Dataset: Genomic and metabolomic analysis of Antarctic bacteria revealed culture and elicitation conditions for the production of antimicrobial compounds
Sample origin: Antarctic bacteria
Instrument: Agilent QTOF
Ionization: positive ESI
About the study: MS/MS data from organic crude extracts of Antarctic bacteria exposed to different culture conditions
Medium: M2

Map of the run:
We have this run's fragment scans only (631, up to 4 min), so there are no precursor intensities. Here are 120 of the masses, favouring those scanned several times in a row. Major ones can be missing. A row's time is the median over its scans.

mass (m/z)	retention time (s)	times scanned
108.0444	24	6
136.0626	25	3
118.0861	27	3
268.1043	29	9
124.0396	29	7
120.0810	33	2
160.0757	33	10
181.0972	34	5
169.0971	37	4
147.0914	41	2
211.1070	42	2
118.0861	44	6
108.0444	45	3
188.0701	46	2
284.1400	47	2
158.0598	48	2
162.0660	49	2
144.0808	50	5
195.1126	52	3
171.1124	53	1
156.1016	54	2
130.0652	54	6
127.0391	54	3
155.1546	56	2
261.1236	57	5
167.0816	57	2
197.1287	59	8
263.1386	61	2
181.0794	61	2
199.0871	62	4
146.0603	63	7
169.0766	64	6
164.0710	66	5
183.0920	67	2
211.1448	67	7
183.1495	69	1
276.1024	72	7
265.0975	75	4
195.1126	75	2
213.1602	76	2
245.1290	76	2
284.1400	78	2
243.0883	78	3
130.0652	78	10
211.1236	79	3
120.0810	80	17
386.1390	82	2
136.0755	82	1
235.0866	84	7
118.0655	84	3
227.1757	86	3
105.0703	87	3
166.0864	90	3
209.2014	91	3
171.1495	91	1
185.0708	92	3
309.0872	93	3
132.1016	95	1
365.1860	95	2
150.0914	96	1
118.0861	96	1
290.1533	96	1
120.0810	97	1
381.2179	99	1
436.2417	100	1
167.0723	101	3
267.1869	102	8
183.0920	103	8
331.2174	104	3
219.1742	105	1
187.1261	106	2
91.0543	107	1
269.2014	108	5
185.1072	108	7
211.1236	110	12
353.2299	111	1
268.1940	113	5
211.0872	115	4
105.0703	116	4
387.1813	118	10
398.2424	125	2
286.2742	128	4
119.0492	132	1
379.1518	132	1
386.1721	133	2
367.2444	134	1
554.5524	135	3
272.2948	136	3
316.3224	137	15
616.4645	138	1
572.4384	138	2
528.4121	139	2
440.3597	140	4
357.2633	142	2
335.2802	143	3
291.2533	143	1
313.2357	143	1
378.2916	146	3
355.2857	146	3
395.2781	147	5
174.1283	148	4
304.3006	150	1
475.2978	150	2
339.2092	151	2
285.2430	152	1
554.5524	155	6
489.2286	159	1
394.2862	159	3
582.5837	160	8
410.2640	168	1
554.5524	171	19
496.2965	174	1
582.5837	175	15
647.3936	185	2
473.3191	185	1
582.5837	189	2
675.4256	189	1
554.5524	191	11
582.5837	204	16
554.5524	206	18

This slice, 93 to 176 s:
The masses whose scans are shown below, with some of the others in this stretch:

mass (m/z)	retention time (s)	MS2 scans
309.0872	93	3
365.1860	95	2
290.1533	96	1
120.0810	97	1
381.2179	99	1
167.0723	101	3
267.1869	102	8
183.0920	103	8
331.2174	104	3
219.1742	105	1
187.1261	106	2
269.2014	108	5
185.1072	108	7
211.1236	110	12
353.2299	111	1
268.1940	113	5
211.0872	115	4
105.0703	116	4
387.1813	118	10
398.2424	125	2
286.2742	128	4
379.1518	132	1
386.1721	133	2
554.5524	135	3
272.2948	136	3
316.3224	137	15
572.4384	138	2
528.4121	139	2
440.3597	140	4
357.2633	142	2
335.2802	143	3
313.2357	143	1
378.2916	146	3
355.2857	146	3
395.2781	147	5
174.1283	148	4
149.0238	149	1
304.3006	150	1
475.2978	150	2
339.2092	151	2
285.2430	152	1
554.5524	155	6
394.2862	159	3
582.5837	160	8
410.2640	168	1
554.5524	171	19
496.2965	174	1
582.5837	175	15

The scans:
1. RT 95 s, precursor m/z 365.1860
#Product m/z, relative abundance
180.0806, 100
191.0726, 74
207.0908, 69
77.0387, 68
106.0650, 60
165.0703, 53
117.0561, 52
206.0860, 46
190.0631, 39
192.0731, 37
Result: Ion formula probably C22H25N2O3+.
Chance of each structure for C22H24N2O3 [M+H]+: 0.16 CCOC1C(C(=O)OC(C#N)c2cccc(Nc3ccccc3)c2)C1(C)C; 0.10 COC1(C)C(C(=O)OC(C#N)c2cccc(Nc3ccccc3)c2)C1(C)C; 0.74 other
Assigned peaks: 77.0387 C6H5+; 106.0650 C7H8N+; 165.0703 C13H9+; 180.0806 C13H10N+; 190.0631 C14H8N+; 207.0908 C14H11N2+

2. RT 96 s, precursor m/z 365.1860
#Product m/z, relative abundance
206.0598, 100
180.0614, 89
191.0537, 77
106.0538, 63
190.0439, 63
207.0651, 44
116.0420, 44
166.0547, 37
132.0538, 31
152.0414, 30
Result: Ion formula probably C22H25N2O3+. This scan alone may not settle the call. Some main peaks are unassigned, so the spectrum may be mixed.

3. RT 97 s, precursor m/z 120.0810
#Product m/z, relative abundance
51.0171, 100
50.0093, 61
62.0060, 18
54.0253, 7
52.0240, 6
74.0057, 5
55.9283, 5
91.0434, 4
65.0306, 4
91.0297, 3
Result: Ion formula probably C8H10N+. Some main peaks are unassigned, so the spectrum may be mixed.

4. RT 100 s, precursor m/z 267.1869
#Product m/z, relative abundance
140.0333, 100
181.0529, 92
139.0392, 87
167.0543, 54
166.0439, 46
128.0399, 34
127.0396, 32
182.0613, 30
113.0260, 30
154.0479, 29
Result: Ion formula probably C18H23N2+. This scan alone may not settle the call. Some main peaks are unassigned, so the spectrum may be mixed.

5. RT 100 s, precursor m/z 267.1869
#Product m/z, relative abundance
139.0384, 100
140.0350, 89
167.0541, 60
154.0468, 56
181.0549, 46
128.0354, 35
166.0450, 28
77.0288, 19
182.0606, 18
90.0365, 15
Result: Ion formula probably C18H23N2+. This scan alone may not settle the call. Some main peaks are unassigned, so the spectrum may be mixed.

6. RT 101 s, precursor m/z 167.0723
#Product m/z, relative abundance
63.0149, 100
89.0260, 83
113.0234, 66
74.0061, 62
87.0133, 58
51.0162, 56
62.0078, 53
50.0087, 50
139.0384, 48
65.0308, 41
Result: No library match. Formula: undetermined. Neutral losses: C6H6 to 89.0260. By mass alone: 113.0234 C5H5O3+.

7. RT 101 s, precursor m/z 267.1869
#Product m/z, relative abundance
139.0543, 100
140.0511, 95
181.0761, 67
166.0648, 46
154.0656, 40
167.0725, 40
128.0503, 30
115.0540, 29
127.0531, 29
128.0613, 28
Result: Probably not a sample metabolite as such: calcium adduct ion, CaC14H29NO+.

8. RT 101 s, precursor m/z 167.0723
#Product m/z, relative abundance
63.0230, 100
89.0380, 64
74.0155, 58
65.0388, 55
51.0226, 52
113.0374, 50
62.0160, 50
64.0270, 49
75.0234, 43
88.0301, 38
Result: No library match. Formula: undetermined. By mass alone: 65.0388 C5H5+, 63.0230 C5H3+.

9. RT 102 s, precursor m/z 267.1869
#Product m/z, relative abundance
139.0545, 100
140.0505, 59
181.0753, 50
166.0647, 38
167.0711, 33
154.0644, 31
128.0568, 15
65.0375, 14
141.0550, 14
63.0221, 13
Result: Probably not a sample metabolite as such: calcium adduct ion, CaC14H29NO+.

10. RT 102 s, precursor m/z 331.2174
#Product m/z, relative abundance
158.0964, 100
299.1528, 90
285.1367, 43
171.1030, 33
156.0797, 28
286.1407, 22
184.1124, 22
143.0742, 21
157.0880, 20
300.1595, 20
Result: Tentatively CN1C(=CC2=[N+](C)c3ccccc3C2(C)C)C(C)(C)c2ccccc21 (C23H27N2, [M]+).
Chance of each structure for C23H27N2 [M]+: 0.60 CN1C(=CC2=[N+](C)c3ccccc3C2(C)C)C(C)(C)c2ccccc21; 0.40 other
Assigned peaks: 156.0797 C11H10N+; 158.0964 C11H12N+; 184.1124 C13H14N+

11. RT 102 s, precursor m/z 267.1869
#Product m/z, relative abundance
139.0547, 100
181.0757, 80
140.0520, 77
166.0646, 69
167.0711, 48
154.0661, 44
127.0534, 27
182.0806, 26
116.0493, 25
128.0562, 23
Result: Probably not a sample metabolite as such: calcium adduct ion, CaC14H29NO+.

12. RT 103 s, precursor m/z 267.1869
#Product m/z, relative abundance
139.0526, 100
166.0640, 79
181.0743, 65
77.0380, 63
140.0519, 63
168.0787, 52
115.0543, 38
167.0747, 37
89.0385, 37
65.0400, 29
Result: Probably not a sample metabolite as such: calcium adduct ion, CaC14H29NO+.

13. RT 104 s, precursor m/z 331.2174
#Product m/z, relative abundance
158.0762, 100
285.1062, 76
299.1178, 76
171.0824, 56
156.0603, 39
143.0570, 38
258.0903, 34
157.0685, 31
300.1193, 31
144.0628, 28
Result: Ion formula probably C23H27N2+. This scan alone may not settle the call. Some main peaks are unassigned, so the spectrum may be mixed.

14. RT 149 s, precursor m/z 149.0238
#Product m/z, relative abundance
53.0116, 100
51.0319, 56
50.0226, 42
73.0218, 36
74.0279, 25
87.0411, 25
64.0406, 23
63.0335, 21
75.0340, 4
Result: Ion formula probably C8H5O3+. Some main peaks are unassigned, so the spectrum may be mixed.

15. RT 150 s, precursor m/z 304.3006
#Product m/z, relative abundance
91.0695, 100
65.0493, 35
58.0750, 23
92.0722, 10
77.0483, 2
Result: Composition C21H38N+; not identified further. Some main peaks are unassigned, so the spectrum may be mixed.

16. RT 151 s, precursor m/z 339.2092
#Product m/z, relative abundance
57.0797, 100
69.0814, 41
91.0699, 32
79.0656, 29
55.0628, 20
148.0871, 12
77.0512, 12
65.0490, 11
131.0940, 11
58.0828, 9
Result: Ion formula probably C21H27N2O2+. This scan alone may not settle the call. Some main peaks are unassigned, so the spectrum may be mixed.

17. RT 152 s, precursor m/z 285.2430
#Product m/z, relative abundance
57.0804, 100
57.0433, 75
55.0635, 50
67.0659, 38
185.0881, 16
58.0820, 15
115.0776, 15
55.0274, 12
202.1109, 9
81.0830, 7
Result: Composition C17H33O3+; not identified further. This scan alone may not settle the call. Some main peaks are unassigned, so the spectrum may be mixed.

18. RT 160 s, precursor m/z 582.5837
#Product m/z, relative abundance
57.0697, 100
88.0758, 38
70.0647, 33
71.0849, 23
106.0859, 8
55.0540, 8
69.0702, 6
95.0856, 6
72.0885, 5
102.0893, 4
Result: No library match. Tentative formulas, best first: C37H76NO3+ 0.38. By mass alone: 106.0859 C4H12NO2+, 95.0856 C7H11+, 88.0758 C4H10NO+, 71.0849 C5H11+, 70.0647 C4H8N+, 69.0702 C5H9+, 57.0697 C4H9+, 55.0540 C4H7+. Commonly read as 70.0647 (proline immonium), though other structures fit.

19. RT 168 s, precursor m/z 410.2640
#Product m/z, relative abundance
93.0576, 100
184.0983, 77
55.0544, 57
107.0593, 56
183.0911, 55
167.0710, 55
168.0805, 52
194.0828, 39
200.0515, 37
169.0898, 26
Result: Ion formula probably C25H36N3S+.
Assigned peaks: 55.0544 C4H7+; 107.0593 C6H7N2+; 168.0805 C12H10N+; 183.0911 C12H11N2+; 200.0515 C12H10NS+

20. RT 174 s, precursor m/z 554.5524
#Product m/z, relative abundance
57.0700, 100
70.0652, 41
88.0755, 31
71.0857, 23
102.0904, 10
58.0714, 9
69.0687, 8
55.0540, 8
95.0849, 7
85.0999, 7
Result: Ion formula probably C35H72NO3+.
Assigned peaks: 55.0540 C4H7+; 57.0700 C4H9+; 69.0687 C5H9+; 71.0857 C5H11+; 85.0999 C6H13+; 95.0849 C7H11+

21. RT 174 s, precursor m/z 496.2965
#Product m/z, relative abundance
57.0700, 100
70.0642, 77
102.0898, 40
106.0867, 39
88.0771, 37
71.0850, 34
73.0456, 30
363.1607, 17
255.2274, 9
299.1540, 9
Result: Ion formula probably C28H44NNaO3P+. Another ion of the same compound would help confirm this.
Assigned peaks: 57.0700 C4H9+; 70.0642 C4H8N+; 71.0850 C5H11+

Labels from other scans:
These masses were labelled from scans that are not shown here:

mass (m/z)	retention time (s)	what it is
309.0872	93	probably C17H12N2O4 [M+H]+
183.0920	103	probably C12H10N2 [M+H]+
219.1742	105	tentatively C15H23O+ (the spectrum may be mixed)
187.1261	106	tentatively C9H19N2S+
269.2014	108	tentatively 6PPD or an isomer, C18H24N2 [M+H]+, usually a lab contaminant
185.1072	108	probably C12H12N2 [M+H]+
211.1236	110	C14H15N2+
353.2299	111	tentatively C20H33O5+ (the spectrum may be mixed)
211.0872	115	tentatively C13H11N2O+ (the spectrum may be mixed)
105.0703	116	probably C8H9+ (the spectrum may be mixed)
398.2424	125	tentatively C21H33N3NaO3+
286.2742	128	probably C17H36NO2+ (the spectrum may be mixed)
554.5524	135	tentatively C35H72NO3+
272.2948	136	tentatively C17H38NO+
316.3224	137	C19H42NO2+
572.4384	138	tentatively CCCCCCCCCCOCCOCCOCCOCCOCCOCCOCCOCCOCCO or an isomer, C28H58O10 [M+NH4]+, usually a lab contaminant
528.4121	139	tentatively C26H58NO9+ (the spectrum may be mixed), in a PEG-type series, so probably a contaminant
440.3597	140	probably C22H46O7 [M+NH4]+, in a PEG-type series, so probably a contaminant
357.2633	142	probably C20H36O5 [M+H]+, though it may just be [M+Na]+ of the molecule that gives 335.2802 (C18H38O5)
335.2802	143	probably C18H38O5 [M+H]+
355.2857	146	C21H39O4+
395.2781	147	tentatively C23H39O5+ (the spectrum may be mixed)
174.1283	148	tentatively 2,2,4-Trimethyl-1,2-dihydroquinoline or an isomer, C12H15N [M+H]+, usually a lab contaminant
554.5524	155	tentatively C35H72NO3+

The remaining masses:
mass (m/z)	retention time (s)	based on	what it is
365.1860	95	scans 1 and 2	tentatively C22H25N2O3+
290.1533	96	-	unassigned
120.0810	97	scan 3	tentatively C8H10N+ (the spectrum may be mixed)
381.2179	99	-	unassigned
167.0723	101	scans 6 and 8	unassigned
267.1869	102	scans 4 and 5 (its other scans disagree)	tentatively C18H23N2+ (the spectrum may be mixed)
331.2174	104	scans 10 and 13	tentatively CN1C(=CC2=[N+](C)c3ccccc3C2(C)C)C(C)(C)c2ccccc21, C23H27N2 [M]+, usually a lab contaminant
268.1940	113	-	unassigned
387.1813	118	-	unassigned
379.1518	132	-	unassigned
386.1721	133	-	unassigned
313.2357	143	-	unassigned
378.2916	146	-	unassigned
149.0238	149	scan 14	tentatively C8H5O3+ (the spectrum may be mixed)
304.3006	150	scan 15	probably C21H38N+ (the spectrum may be mixed)
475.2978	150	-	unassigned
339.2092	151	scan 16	tentatively C21H27N2O2+ (the spectrum may be mixed)
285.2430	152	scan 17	probably C17H33O3+ (the spectrum may be mixed)
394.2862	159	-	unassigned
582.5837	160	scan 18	unassigned
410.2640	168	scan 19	tentatively C25H36N3S+
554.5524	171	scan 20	tentatively C35H72NO3+
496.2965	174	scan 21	tentatively C28H44NNaO3P+
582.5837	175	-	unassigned